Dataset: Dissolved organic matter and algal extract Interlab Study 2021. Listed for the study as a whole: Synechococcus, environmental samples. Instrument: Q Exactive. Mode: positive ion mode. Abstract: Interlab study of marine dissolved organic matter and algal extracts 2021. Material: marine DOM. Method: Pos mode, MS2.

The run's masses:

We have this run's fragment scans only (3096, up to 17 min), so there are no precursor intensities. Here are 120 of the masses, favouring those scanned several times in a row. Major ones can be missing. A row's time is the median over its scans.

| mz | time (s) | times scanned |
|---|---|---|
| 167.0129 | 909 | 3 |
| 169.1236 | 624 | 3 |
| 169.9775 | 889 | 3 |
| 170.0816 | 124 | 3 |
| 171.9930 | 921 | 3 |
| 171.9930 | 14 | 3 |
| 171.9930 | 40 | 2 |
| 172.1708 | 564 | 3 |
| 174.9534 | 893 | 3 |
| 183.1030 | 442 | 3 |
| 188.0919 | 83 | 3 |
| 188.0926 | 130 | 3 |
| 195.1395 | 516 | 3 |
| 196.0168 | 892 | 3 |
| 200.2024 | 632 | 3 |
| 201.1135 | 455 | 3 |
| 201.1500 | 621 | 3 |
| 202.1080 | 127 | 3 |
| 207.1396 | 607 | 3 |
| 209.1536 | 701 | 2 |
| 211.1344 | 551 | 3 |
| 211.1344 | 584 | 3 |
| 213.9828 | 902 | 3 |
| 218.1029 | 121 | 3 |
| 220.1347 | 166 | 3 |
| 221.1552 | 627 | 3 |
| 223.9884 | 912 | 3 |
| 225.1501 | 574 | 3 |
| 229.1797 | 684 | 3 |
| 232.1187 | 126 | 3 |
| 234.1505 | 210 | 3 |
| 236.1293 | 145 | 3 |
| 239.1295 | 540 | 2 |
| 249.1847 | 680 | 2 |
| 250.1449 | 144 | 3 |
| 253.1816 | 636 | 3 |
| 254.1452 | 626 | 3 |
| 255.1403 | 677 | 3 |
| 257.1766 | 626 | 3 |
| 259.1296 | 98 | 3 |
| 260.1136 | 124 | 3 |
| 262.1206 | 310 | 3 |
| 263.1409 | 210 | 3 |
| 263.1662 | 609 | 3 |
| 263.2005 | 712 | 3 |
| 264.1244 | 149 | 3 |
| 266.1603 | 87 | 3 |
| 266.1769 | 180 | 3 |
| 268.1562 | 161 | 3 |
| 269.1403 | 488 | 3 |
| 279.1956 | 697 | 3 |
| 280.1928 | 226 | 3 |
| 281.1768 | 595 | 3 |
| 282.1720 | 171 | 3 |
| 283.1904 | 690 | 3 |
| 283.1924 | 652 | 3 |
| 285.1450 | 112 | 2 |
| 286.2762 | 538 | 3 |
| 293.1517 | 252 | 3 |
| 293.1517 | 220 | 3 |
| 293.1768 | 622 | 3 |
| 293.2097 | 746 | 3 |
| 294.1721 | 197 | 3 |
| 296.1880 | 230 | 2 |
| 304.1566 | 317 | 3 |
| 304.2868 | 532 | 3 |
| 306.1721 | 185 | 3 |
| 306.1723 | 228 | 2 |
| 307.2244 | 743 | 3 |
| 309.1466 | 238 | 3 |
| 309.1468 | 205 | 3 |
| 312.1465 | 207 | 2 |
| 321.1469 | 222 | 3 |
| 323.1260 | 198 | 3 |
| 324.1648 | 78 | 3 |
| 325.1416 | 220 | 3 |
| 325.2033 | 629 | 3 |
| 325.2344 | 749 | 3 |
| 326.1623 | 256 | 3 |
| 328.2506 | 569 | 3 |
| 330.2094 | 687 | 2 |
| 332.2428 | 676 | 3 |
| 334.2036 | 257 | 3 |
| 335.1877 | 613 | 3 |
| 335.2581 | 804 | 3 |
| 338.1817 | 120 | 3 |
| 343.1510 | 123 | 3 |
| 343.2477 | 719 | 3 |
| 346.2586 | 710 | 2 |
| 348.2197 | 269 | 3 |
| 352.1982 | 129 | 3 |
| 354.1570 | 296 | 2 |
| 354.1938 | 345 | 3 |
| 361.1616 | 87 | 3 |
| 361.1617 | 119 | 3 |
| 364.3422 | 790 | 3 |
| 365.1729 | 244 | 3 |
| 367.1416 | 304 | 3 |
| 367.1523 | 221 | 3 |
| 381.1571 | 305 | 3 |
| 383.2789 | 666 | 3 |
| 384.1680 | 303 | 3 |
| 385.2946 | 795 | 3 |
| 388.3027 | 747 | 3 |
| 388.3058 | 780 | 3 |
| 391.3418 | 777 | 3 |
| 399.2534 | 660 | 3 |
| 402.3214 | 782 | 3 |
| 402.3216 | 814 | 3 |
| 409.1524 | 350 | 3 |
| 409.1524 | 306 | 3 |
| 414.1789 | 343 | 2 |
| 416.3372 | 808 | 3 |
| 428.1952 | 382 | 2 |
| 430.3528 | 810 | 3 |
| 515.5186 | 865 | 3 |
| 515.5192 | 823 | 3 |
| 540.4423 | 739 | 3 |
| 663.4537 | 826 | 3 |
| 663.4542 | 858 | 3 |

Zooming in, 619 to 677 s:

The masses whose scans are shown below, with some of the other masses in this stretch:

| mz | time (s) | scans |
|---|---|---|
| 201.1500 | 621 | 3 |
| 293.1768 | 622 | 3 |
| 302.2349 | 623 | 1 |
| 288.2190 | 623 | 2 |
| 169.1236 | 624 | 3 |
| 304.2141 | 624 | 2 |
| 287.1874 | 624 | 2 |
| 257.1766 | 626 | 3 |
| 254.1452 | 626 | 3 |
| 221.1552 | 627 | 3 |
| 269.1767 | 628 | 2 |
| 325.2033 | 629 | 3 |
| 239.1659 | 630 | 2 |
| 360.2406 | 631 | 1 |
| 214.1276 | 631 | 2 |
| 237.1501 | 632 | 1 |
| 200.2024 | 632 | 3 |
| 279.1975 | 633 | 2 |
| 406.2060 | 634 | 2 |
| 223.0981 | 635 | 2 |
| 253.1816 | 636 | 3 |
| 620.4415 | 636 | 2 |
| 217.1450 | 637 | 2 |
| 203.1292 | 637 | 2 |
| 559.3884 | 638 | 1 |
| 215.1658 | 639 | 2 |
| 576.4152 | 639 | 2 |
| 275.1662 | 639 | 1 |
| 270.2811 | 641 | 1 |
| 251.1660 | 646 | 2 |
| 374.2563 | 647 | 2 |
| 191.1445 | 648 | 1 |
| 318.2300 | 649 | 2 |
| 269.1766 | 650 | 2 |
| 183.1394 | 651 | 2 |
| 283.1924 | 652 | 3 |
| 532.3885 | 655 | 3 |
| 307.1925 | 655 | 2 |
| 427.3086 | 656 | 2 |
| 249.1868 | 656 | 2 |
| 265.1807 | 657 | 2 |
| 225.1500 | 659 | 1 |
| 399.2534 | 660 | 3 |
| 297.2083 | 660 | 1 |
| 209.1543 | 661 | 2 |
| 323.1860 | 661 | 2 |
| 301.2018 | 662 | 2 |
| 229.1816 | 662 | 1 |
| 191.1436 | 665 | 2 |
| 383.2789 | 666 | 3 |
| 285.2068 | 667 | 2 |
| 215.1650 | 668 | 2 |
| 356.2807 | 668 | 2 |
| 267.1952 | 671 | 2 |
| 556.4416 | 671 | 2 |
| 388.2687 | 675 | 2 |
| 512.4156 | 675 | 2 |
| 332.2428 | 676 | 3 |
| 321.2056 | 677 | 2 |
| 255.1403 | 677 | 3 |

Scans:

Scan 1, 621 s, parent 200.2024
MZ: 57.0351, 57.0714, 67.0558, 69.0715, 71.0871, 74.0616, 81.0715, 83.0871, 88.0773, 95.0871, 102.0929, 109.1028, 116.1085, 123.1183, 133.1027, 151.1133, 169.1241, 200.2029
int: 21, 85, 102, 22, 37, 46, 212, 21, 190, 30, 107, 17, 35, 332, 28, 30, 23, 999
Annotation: Ion C12H26NO+, likely [M+H]+ of C12H25NO; structure open. Confidence 0.94.
Peak formulas, by exact mass: m/z 57.0351 C3H5O+; m/z 57.0714 C4H9+; m/z 67.0558 C5H7+; m/z 69.0715 C5H9+; m/z 71.0871 C5H11+; m/z 74.0616 C3H8NO+; m/z 81.0715 C6H9+; m/z 83.0871 C6H11+; m/z 88.0773 C4H10NO+; m/z 95.0871 C7H11+; m/z 102.0929 C5H12NO+ (C7H14 lost); m/z 109.1028 C8H13+; m/z 116.1085 C6H14NO+ (C6H12 lost); m/z 123.1183 C9H15+; m/z 200.2029 precursor

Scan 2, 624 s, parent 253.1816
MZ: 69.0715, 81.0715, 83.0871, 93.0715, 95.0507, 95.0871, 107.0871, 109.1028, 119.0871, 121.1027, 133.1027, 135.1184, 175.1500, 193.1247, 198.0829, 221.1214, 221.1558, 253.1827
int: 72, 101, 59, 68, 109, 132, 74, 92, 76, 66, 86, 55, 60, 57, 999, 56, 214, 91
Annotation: Ion formula C15H25O3+; adduct and structure open. Much of the strong signal is not assigned to this ion.

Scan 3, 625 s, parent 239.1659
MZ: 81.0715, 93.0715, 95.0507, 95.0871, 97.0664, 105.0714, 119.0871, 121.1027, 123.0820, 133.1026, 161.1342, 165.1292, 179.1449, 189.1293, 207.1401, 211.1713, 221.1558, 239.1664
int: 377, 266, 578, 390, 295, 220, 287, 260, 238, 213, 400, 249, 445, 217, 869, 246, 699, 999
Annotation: Level 3: related to the [M+H]+ ion of Methyl jasmonate, CCC=CCC1C(=O)CCC1CC(=O)OC, with +CH2 (+14.0157 Da). So [M+H]+ of C14H22O3. Treat the relationship as a lead only.
Peak formulas, by exact mass: m/z 81.0715 C6H9+; m/z 93.0715 C7H9+; m/z 95.0507 C6H7O+; m/z 95.0871 C7H11+; m/z 97.0664 C6H9O+; m/z 105.0714 C8H9+; m/z 119.0871 C9H11+; m/z 161.1342 C12H17+ (C2H6O3 lost); m/z 165.1292 C11H17O+ (C3H6O2 lost); m/z 179.1449 C12H19O+ (C2H4O2 lost); m/z 189.1293 C13H17O+; m/z 207.1401 C13H19O2+ (CH4O lost); m/z 221.1558 C14H21O2+ (H2O lost); m/z 239.1664 precursor

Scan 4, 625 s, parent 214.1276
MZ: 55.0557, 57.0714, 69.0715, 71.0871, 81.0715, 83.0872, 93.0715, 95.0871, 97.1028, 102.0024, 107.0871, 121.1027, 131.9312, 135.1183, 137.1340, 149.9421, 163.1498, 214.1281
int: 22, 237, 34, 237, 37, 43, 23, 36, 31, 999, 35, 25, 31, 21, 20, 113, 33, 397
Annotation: Best structure, with high confidence: Octhilinone, CCCCCCCCn1sccc1=O (C11H19NOS, [M+H]+). Confidence 0.93.
Peak formulas, by exact mass: m/z 57.0714 C4H9+ (piece *CCCC); m/z 71.0871 C5H11+ (piece *CCCCC); m/z 83.0872 C6H11+; m/z 102.0024 C3H4NOS+; m/z 214.1281 precursor
Candidates for C11H19NOS [M+H]+, with the chance of each: Octhilinone, CCCCCCCCn1sccc1=O: 0.93; none of these: 0.07

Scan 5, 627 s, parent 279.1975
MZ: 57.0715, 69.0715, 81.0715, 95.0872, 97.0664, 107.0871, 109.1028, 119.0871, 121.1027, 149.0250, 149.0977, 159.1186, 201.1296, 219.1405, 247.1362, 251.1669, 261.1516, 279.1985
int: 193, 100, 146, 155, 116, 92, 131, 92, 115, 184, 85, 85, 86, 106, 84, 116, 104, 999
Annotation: Ion formula C17H27O3+; adduct and structure open. Confidence 1.00.
Peak formulas, by exact mass: m/z 57.0715 C4H9+; m/z 69.0715 C5H9+; m/z 81.0715 C6H9+; m/z 95.0872 C7H11+; m/z 97.0664 C6H9O+; m/z 107.0871 C8H11+; m/z 109.1028 C8H13+; m/z 119.0871 C9H11+; m/z 149.0977 C10H13O+; m/z 159.1186 C12H15+; m/z 201.1296 C14H17O+; m/z 219.1405 C14H19O2+ (C3H8O lost); m/z 251.1669 C15H23O3+ (C2H4 lost); m/z 279.1985 precursor

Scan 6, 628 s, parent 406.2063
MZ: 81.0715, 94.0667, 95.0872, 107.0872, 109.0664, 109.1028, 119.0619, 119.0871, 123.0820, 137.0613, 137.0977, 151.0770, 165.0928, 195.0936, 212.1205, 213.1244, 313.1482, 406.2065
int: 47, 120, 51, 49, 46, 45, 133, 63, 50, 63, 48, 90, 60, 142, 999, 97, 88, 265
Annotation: Ion formula C26H24N5+; adduct and structure open. Confidence 0.91.
Peak formulas, by exact mass: m/z 81.0715 C6H9+; m/z 94.0667 C6H8N+; m/z 95.0872 C7H11+; m/z 107.0872 C8H11+; m/z 109.1028 C8H13+; m/z 119.0619 C7H7N2+; m/z 119.0871 C9H11+; m/z 195.0936 C13H11N2+; m/z 212.1205 C13H14N3+; m/z 313.1482 C20H17N4+ (C6H7N lost); m/z 406.2065 precursor

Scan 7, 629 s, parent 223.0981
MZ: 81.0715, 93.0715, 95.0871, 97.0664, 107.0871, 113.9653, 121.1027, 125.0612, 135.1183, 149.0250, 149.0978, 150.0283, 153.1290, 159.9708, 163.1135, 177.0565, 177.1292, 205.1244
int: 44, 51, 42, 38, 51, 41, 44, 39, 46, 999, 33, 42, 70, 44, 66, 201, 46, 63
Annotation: [M+H]+ of C12H14O4; a weak lead is Diethyl phthalate, CCOC(=O)c1ccccc1C(=O)OCC or something close to it. Confidence 0.59.
Peak formulas, by exact mass: m/z 81.0715 C6H9+; m/z 93.0715 C7H9+; m/z 95.0871 C7H11+; m/z 107.0871 C8H11+; m/z 135.1183 C10H15+ (C2O4 lost); m/z 149.0250 C8H5O3+ (C4H10O lost); m/z 177.0565 C10H9O3+ (C2H6O lost)
Candidates for C12H14O4 [M+H]+, with the chance of each: Diethyl phthalate, CCOC(=O)c1ccccc1C(=O)OCC: 0.46; none of these: 0.54

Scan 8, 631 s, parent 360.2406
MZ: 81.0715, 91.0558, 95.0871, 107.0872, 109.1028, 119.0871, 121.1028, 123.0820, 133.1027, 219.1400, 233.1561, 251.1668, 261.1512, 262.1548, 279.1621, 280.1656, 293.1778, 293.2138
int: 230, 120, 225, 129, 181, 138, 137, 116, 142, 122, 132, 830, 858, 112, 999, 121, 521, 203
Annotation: Ion C18H34NO6+, likely [M+NH4]+ of C18H30O6; structure open. Confidence 0.99.
Peak formulas, by exact mass: m/z 81.0715 C6H9+; m/z 91.0558 C7H7+; m/z 95.0871 C7H11+; m/z 107.0872 C8H11+; m/z 109.1028 C8H13+; m/z 119.0871 C9H11+; m/z 233.1561 C15H21O2+; m/z 251.1668 C15H23O3+; m/z 261.1512 C16H21O3+; m/z 279.1621 C16H23O4+; m/z 293.1778 C17H25O4+

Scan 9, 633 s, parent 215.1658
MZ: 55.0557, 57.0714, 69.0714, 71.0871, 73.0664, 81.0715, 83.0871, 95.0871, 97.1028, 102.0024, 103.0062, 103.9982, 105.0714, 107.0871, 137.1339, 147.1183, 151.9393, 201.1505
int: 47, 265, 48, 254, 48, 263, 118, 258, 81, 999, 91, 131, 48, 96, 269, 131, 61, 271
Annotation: Ion C12H23O3+, likely [M+H]+ of C12H22O3; structure open. Confidence 0.97.
Peak formulas, by exact mass: m/z 55.0557 C4H7+; m/z 57.0714 C4H9+; m/z 69.0714 C5H9+; m/z 71.0871 C5H11+; m/z 73.0664 C4H9O+; m/z 81.0715 C6H9+; m/z 83.0871 C6H11+; m/z 95.0871 C7H11+; m/z 97.1028 C7H13+; m/z 105.0714 C8H9+; m/z 107.0871 C8H11+; m/z 137.1339 C10H17+ (C2H6O3 lost); m/z 147.1183 C11H15+; m/z 201.1505 C11H21O3+ (CH2 lost)

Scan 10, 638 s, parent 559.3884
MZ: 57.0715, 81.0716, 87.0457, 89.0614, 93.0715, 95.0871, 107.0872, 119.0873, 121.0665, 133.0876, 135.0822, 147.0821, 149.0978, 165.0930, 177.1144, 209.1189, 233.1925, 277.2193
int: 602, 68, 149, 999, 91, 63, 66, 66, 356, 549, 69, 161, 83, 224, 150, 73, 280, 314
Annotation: Tentatively Anapoe-X-114, CC(C)(C)CC(C)(C)c1ccc(OCCOCCOCCOCCOCCOCCOCCOCCO)cc1 (C30H54O9, [M+H]+). Confidence 0.69. Class: Benzene and substituted derivatives.
Peak formulas, by exact mass: m/z 57.0715 C4H9+; m/z 81.0716 C6H9+; m/z 87.0457 C4H7O2+; m/z 89.0614 C4H9O2+; m/z 93.0715 C7H9+; m/z 95.0871 C7H11+; m/z 107.0872 C8H11+; m/z 119.0873 C9H11+; m/z 121.0665 C8H9O+; m/z 147.0821 C10H11O+; m/z 149.0978 C10H13O+; m/z 165.0930 C10H13O2+; m/z 177.1144 C8H17O4+; m/z 209.1189 C12H17O3+; m/z 233.1925 C16H25O+; m/z 277.2193 C18H29O2+
Candidates for C30H54O9 [M+H]+, with the chance of each: Anapoe-X-114, CC(C)(C)CC(C)(C)c1ccc(OCCOCCOCCOCCOCCOCCOCCOCCO)cc1: 0.69; none of these: 0.31

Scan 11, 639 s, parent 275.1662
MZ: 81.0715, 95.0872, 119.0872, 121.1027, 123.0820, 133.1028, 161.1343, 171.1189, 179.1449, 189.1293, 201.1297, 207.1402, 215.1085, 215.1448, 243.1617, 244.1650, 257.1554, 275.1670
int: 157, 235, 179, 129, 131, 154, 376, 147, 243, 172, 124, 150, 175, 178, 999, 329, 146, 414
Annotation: Ion formula C17H23O3+; adduct and structure open. Confidence 0.99.
Peak formulas, by exact mass: m/z 81.0715 C6H9+; m/z 95.0872 C7H11+; m/z 119.0872 C9H11+; m/z 161.1343 C12H17+; m/z 171.1189 C13H15+; m/z 179.1449 C12H19O+ (C5H4O2 lost); m/z 189.1293 C13H17O+ (C4H6O2 lost); m/z 201.1297 C14H17O+ (C3H6O2 lost); m/z 207.1402 C13H19O2+ (C4H4O lost); m/z 215.1085 C14H15O2+ (C3H8O lost); m/z 215.1448 C15H19O+ (C2H4O2 lost); m/z 257.1554 C17H21O2+ (H2O lost); m/z 275.1670 precursor

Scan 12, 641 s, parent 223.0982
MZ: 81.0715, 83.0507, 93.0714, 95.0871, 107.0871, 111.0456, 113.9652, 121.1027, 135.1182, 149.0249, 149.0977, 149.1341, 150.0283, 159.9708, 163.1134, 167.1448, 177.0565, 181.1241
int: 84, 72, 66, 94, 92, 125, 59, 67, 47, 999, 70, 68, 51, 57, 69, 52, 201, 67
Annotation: Likely Diethyl phthalate, CCOC(=O)c1ccccc1C(=O)OCC (C12H14O4, [M+H]+). Confidence 0.80.
Peak formulas, by exact mass: m/z 81.0715 C6H9+; m/z 83.0507 C5H7O+; m/z 93.0714 C7H9+; m/z 95.0871 C7H11+; m/z 107.0871 C8H11+; m/z 111.0456 C6H7O2+; m/z 135.1182 C10H15+ (C2O4 lost); m/z 149.0249 C8H5O3+ (C4H10O lost); m/z 149.0977 C10H13O+ (C2H2O3 lost); m/z 177.0565 C10H9O3+ (C2H6O lost)
Candidates for C12H14O4 [M+H]+, with the chance of each: Diethyl phthalate, CCOC(=O)c1ccccc1C(=O)OCC: 0.80; 3,3-diethoxy-2-benzofuran-1-one, CCOC1(OCC)OC(=O)c2ccccc21: 0.06; 2,2-diethoxy-1-benzofuran-3-one, CCOC1(OCC)Oc2ccccc2C1=O: 0.04; none of these: 0.10

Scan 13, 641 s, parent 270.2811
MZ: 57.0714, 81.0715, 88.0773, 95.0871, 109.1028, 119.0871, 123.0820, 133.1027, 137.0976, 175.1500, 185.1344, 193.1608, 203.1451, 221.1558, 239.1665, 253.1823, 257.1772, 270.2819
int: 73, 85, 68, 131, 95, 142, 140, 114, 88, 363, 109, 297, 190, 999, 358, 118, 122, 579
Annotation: Ion formula C17H36NO+; adduct and structure open. Another ion of the same compound would help confirm this. Much of the strong signal is not assigned to this ion.

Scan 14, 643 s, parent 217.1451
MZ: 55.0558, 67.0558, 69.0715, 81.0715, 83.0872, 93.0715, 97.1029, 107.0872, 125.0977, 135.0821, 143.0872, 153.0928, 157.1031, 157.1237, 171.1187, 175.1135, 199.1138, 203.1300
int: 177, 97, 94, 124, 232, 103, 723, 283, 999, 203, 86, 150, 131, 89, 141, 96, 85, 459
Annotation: Ion C11H21O4+, likely [M+H]+ of C11H20O4; structure open. Confidence 0.99.
Peak formulas, by exact mass: m/z 55.0558 C4H7+; m/z 67.0558 C5H7+; m/z 69.0715 C5H9+; m/z 81.0715 C6H9+; m/z 83.0872 C6H11+; m/z 93.0715 C7H9+; m/z 97.1029 C7H13+; m/z 107.0872 C8H11+; m/z 125.0977 C8H13O+ (C3H8O3 lost); m/z 153.0928 C9H13O2+; m/z 157.1237 C9H17O2+ (C2H4O2 lost); m/z 203.1300 C10H19O4+ (CH2 lost)
Candidates for C11H20O4 [M+H]+, with the chance of each: Dimethyl azelate, COC(=O)CCCCCCCC(=O)OC: 0.16; azelaic acid monoethyl ester, CCOC(=O)CCCCCCCC(=O)O: 0.07; 10-Methoxy-10-oxodecanoic acid, COC(=O)CCCCCCCCC(=O)O: 0.06; none of these: 0.71

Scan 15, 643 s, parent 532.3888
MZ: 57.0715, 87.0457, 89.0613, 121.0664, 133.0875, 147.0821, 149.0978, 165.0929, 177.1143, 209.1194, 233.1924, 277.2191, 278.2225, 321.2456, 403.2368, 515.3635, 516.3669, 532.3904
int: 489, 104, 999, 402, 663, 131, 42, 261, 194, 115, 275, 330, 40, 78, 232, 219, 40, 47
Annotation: [M+NH4]+ of C28H50O8; a weak lead is CC(C)(C)CC(C)(C)c1ccc(OCCOCCOCCOCCOCCOCCOCCO)cc1 or something close to it. Confidence 0.53. Class: Benzene and substituted derivatives.
Peak formulas, by exact mass: m/z 57.0715 C4H9+; m/z 87.0457 C4H7O2+; m/z 121.0664 C8H9O+; m/z 147.0821 C10H11O+; m/z 149.0978 C10H13O+; m/z 165.0929 C10H13O2+; m/z 209.1194 C12H17O3+; m/z 233.1924 C16H25O+; m/z 277.2191 C18H29O2+; m/z 403.2368 C20H35O8+; m/z 515.3635 C28H51O8+ (NH3 lost); m/z 532.3904 precursor
Candidates for C28H50O8 [M+NH4]+, with the chance of each: CC(C)(C)CC(C)(C)c1ccc(OCCOCCOCCOCCOCCOCCOCCO)cc1: 0.48; none of these: 0.52

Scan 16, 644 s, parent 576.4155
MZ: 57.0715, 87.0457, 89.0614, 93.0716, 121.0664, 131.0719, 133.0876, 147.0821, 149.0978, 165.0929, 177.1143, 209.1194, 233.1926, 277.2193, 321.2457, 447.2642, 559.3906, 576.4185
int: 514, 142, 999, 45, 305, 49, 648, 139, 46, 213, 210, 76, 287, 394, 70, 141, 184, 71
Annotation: Elutes with scan 10, and the two masses fit one molecule, C30H54O9, as [M+H]+ there and [M+NH4]+ here. Tentatively Anapoe-X-114, CC(C)(C)CC(C)(C)c1ccc(OCCOCCOCCOCCOCCOCCOCCOCCO)cc1 (C30H54O9, [M+NH4]+). Confidence 0.54.
Peak formulas, by exact mass: m/z 57.0715 C4H9+; m/z 87.0457 C4H7O2+; m/z 89.0614 C4H9O2+; m/z 93.0716 C7H9+; m/z 121.0664 C8H9O+; m/z 131.0719 C6H11O3+; m/z 147.0821 C10H11O+; m/z 149.0978 C10H13O+; m/z 165.0929 C10H13O2+; m/z 177.1143 C8H17O4+; m/z 209.1194 C12H17O3+; m/z 233.1926 C16H25O+; m/z 277.2193 C18H29O2+; m/z 447.2642 C22H39O9+; m/z 559.3906 C30H55O9+ (NH3 lost); m/z 576.4185 precursor
Candidates for C30H54O9 [M+NH4]+, with the chance of each: Anapoe-X-114, CC(C)(C)CC(C)(C)c1ccc(OCCOCCOCCOCCOCCOCCOCCOCCO)cc1: 0.54; CCCCCCCCc1ccc(OCCOCCOCCOCCOCCOCCOCCOCCO)cc1: 0.11; none of these: 0.35

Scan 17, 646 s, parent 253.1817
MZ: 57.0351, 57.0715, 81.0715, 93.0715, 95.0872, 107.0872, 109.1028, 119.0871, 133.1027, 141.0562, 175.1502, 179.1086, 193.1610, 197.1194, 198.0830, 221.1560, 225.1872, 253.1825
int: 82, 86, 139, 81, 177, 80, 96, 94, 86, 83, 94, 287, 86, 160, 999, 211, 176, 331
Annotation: Ion formula C15H25O3+; adduct and structure open. Confidence 1.00.
Peak formulas, by exact mass: m/z 57.0351 C3H5O+; m/z 57.0715 C4H9+; m/z 81.0715 C6H9+; m/z 93.0715 C7H9+; m/z 95.0872 C7H11+; m/z 107.0872 C8H11+; m/z 109.1028 C8H13+; m/z 119.0871 C9H11+; m/z 141.0562 C7H9O3+; m/z 175.1502 C13H19+ (C2H6O3 lost); m/z 179.1086 C11H15O2+ (C4H10O lost); m/z 193.1610 C13H21O+ (C2H4O2 lost); m/z 197.1194 C11H17O3+ (C4H8 lost); m/z 221.1560 C14H21O2+ (CH4O lost); m/z 225.1872 C14H25O2+ (CO lost); m/z 253.1825 precursor

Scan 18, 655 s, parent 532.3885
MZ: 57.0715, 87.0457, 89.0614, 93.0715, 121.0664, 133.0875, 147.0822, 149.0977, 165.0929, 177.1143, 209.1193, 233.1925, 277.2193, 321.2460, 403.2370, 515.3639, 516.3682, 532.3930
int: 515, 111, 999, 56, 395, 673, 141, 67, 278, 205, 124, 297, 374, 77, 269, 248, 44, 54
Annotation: Ion C28H54NO8+, likely [M+NH4]+ of C28H50O8; structure open. Confidence 0.98. Class: Benzene and substituted derivatives.
Peak formulas, by exact mass: m/z 57.0715 C4H9+; m/z 87.0457 C4H7O2+; m/z 93.0715 C7H9+; m/z 121.0664 C8H9O+; m/z 147.0822 C10H11O+; m/z 149.0977 C10H13O+; m/z 165.0929 C10H13O2+; m/z 209.1193 C12H17O3+; m/z 233.1925 C16H25O+; m/z 277.2193 C18H29O2+; m/z 403.2370 C20H35O8+; m/z 515.3639 C28H51O8+ (NH3 lost); m/z 532.3930 precursor
Candidates for C28H50O8 [M+NH4]+, with the chance of each: CC(C)(C)CC(C)(C)c1ccc(OCCOCCOCCOCCOCCOCCOCCO)cc1: 0.53; none of these: 0.47

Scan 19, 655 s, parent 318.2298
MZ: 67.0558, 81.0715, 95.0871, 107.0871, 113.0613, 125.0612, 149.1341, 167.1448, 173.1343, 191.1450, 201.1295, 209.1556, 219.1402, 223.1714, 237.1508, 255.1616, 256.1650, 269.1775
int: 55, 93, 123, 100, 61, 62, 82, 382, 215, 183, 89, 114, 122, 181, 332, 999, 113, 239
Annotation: Ion C16H32NO5+, likely [M+NH4]+ of C16H28O5; structure open. Confidence 0.93.
Peak formulas, by exact mass: m/z 67.0558 C5H7+; m/z 81.0715 C6H9+; m/z 95.0871 C7H11+; m/z 107.0871 C8H11+; m/z 113.0613 C6H9O2+; m/z 125.0612 C7H9O2+; m/z 149.1341 C11H17+; m/z 167.1448 C11H19O+; m/z 173.1343 C13H17+; m/z 191.1450 C13H19O+; m/z 201.1295 C14H17O+; m/z 209.1556 C13H21O2+; m/z 219.1402 C14H19O2+; m/z 223.1714 C14H23O2+; m/z 237.1508 C14H21O3+; m/z 255.1616 C14H23O4+; m/z 269.1775 C15H25O4+
Candidates for C16H28O5 [M+NH4]+, with the chance of each: dimethyl 3-oxotetradecanedioate, COC(=O)CCCCCCCCCCC(=O)CC(=O)OC: 0.33; none of these: 0.67

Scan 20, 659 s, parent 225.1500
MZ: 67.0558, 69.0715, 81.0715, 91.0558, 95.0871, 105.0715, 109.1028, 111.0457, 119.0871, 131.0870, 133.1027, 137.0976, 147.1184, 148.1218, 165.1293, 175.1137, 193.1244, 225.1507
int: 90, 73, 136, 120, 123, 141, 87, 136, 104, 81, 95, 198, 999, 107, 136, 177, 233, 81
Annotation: Ion formula C13H21O3+; adduct and structure open. Confidence 1.00.
Peak formulas, by exact mass: m/z 67.0558 C5H7+; m/z 69.0715 C5H9+; m/z 81.0715 C6H9+; m/z 91.0558 C7H7+; m/z 95.0871 C7H11+; m/z 105.0715 C8H9+; m/z 109.1028 C8H13+; m/z 111.0457 C6H7O2+; m/z 119.0871 C9H11+; m/z 131.0870 C10H11+; m/z 137.0976 C9H13O+ (C4H8O2 lost); m/z 147.1184 C11H15+ (C2H6O3 lost); m/z 165.1293 C11H17O+ (C2H4O2 lost); m/z 175.1137 C12H15O+; m/z 193.1244 C12H17O2+ (CH4O lost); m/z 225.1507 precursor

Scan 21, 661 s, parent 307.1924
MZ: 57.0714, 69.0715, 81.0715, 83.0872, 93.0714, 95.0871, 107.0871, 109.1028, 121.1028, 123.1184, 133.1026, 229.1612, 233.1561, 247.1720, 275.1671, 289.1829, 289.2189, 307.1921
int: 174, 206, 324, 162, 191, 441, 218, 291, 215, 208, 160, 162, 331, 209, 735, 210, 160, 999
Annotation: Ion formula C18H27O4+; adduct and structure open. Confidence 1.00.
Peak formulas, by exact mass: m/z 57.0714 C4H9+; m/z 69.0715 C5H9+; m/z 81.0715 C6H9+; m/z 83.0872 C6H11+; m/z 93.0714 C7H9+; m/z 95.0871 C7H11+; m/z 107.0871 C8H11+; m/z 109.1028 C8H13+; m/z 123.1184 C9H15+; m/z 229.1612 C16H21O+ (C2H6O3 lost); m/z 233.1561 C15H21O2+ (C3H6O2 lost); m/z 247.1720 C16H23O2+ (C2H4O2 lost); m/z 275.1671 C17H23O3+ (CH4O lost); m/z 289.1829 C18H25O3+ (H2O lost); m/z 307.1921 precursor

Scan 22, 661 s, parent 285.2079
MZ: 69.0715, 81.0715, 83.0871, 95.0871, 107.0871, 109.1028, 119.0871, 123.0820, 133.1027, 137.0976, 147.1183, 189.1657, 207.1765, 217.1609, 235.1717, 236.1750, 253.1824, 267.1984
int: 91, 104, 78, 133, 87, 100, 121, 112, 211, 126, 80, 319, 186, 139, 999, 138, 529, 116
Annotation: Ion C16H29O4+, likely [M+H]+ of C16H28O4; structure open. Confidence 0.87.
Peak formulas, by exact mass: m/z 69.0715 C5H9+; m/z 81.0715 C6H9+; m/z 83.0871 C6H11+; m/z 95.0871 C7H11+; m/z 107.0871 C8H11+; m/z 109.1028 C8H13+; m/z 119.0871 C9H11+; m/z 137.0976 C9H13O+; m/z 147.1183 C11H15+; m/z 189.1657 C14H21+; m/z 207.1765 C14H23O+ (C2H6O3 lost); m/z 217.1609 C15H21O+; m/z 235.1717 C15H23O2+; m/z 253.1824 C15H25O3+ (CH4O lost); m/z 267.1984 C16H27O3+ (H2O lost)

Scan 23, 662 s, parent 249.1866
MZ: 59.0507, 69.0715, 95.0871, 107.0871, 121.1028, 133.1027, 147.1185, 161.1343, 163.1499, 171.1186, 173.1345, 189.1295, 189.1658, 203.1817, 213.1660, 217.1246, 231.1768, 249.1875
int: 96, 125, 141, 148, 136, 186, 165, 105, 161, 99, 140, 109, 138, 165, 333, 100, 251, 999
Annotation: Ion formula C16H25O2+; adduct and structure open. Confidence 1.00.
Peak formulas, by exact mass: m/z 59.0507 C3H7O+; m/z 69.0715 C5H9+; m/z 95.0871 C7H11+; m/z 107.0871 C8H11+; m/z 147.1185 C11H15+; m/z 161.1343 C12H17+ (C4H8O2 lost); m/z 163.1499 C12H19+ (C4H6O2 lost); m/z 171.1186 C13H15+; m/z 173.1345 C13H17+ (C3H8O2 lost); m/z 189.1295 C13H17O+ (C3H8O lost); m/z 189.1658 C14H21+ (C2H4O2 lost); m/z 203.1817 C15H23+ (CH2O2 lost); m/z 213.1660 C16H21+ (2 H2O lost); m/z 231.1768 C16H23O+ (H2O lost); m/z 249.1875 precursor

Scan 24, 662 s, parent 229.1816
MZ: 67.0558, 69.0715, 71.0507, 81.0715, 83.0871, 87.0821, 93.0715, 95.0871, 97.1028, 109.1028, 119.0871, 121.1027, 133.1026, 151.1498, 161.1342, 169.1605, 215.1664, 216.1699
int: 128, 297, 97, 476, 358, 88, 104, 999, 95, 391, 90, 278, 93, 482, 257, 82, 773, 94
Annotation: Ion C13H25O3+, likely [M+H]+ of C13H24O3; structure open. Confidence 0.99. Class: Fatty Acyls.
Peak formulas, by exact mass: m/z 67.0558 C5H7+; m/z 69.0715 C5H9+; m/z 71.0507 C4H7O+; m/z 81.0715 C6H9+; m/z 83.0871 C6H11+; m/z 87.0821 C5H11O+; m/z 93.0715 C7H9+; m/z 95.0871 C7H11+; m/z 97.1028 C7H13+; m/z 109.1028 C8H13+; m/z 119.0871 C9H11+; m/z 151.1498 C11H19+ (C2H6O3 lost); m/z 161.1342 C12H17+; m/z 169.1605 C11H21O+ (C2H4O2 lost); m/z 215.1664 C12H23O3+ (CH2 lost)

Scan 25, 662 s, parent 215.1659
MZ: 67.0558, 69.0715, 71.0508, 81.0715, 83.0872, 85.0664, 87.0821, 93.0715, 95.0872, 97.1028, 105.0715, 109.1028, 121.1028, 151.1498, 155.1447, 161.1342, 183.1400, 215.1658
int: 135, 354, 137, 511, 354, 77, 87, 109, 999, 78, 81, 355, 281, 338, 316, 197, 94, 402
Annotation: Ion formula C12H23O3+; adduct and structure open. Confidence 1.00.
Peak formulas, by exact mass: m/z 67.0558 C5H7+; m/z 69.0715 C5H9+; m/z 71.0508 C4H7O+; m/z 81.0715 C6H9+; m/z 83.0872 C6H11+; m/z 85.0664 C5H9O+; m/z 87.0821 C5H11O+; m/z 93.0715 C7H9+; m/z 95.0872 C7H11+; m/z 97.1028 C7H13+; m/z 105.0715 C8H9+; m/z 109.1028 C8H13+; m/z 151.1498 C11H19+ (CH2O2 + H2O lost); m/z 155.1447 C10H19O+ (C2H4O2 lost); m/z 161.1342 C12H17+ (3 H2O lost); m/z 183.1400 C11H19O2+ (CH4O lost); m/z 215.1658 precursor

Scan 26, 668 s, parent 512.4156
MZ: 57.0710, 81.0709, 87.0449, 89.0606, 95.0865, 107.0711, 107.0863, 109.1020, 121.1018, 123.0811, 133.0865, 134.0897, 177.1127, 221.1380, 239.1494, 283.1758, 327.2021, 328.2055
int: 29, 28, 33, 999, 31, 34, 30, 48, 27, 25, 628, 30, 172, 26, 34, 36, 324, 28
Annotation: Ion C26H58NO8+, likely [M+NH4]+ of C26H54O8; structure open. Confidence 0.93. Class: Organooxygen compounds.
Peak formulas, by exact mass: m/z 89.0606 C4H9O2+; m/z 109.1020 C8H13+

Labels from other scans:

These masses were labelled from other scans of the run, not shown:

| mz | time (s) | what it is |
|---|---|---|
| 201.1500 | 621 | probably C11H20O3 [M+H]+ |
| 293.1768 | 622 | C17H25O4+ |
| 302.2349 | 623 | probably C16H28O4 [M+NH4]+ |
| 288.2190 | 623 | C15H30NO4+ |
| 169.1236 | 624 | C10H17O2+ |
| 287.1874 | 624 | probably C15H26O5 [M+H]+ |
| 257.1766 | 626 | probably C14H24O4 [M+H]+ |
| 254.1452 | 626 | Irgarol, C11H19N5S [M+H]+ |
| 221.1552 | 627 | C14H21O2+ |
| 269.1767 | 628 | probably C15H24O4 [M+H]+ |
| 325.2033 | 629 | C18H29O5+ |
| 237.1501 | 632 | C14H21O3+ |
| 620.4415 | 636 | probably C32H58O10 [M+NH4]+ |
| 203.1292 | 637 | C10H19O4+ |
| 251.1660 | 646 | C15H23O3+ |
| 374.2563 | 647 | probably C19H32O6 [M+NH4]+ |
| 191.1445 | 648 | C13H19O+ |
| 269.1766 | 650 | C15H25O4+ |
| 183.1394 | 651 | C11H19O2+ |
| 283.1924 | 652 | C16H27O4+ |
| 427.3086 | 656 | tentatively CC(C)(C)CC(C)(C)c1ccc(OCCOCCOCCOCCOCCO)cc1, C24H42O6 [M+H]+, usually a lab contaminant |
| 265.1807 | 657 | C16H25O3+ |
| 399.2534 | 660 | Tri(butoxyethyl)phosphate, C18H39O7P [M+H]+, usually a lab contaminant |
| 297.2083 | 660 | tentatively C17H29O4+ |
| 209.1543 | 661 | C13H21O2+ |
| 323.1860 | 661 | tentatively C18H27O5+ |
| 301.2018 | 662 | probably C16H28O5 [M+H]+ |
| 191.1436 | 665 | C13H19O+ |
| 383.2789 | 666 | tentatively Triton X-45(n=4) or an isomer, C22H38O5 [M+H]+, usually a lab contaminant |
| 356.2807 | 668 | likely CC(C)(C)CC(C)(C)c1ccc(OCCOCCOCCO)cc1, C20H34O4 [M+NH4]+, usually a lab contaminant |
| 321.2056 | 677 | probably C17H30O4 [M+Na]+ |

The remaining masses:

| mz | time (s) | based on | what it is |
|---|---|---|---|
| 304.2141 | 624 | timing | probably [M+NH4]+ of the molecule that gives 287.1874 (C15H26O5) |
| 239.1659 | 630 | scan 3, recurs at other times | probably C14H22O3 [M+H]+ (perhaps background, or a peak's tail) |
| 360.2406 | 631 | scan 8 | probably C18H30O6 [M+NH4]+ |
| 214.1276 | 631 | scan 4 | Octhilinone, C11H19NOS [M+H]+, usually a lab contaminant |
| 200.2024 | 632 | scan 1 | probably C12H25NO [M+H]+ |
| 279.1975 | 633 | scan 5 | C17H27O3+ |
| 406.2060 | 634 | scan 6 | C26H24N5+ |
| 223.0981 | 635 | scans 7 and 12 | likely Diethyl phthalate, C12H14O4 [M+H]+, usually a lab contaminant |
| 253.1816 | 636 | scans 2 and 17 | probably C15H25O3+ (the spectrum may be mixed) |
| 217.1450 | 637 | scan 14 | probably C11H20O4 [M+H]+ |
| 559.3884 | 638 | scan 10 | tentatively Anapoe-X-114, C30H54O9 [M+H]+, usually a lab contaminant |
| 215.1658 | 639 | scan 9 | probably C12H22O3 [M+H]+ |
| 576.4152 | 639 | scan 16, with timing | probably [M+NH4]+ of the molecule that gives 559.3884 (tentatively Anapoe-X-114), usually a lab contaminant |
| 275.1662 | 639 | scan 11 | C17H23O3+ |
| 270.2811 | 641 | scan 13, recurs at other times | probably C17H36NO+ (the spectrum may be mixed) (perhaps background, or a peak's tail) |
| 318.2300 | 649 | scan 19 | probably C16H28O5 [M+NH4]+ |
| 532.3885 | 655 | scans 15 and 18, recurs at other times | tentatively CC(C)(C)CC(C)(C)c1ccc(OCCOCCOCCOCCOCCOCCOCCO)cc1 or an isomer, C28H50O8 [M+NH4]+, usually a lab contaminant (perhaps background, or a peak's tail) |
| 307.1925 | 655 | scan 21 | C18H27O4+ |
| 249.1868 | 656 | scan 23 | C16H25O2+ |
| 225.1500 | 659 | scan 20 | C13H21O3+ |
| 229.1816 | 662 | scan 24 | probably C13H24O3 [M+H]+ |
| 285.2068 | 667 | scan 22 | probably C16H28O4 [M+H]+ |
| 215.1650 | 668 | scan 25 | C12H23O3+ |
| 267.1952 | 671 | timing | probably [M+H-H2O]+ of the molecule that gives 285.2068 (C16H28O4) |
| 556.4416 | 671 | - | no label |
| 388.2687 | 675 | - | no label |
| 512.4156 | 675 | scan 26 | probably C26H54O8 [M+NH4]+ |
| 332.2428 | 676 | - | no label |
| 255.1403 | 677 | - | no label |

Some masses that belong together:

- At 624 s, 2 masses probably come from one molecule, C15H26O5: 287.1874 [M+H]+ and 304.2141 [M+NH4]+.
- At 638 s, 2 masses probably come from one molecule, tentatively Anapoe-X-114 (C30H54O9), usually a lab contaminant: 559.3884 [M+H]+ and 576.4152 [M+NH4]+.
- At 667 s, 2 masses probably come from one molecule, C16H28O4: 285.2068 [M+H]+ and 267.1952 [M+H-H2O]+.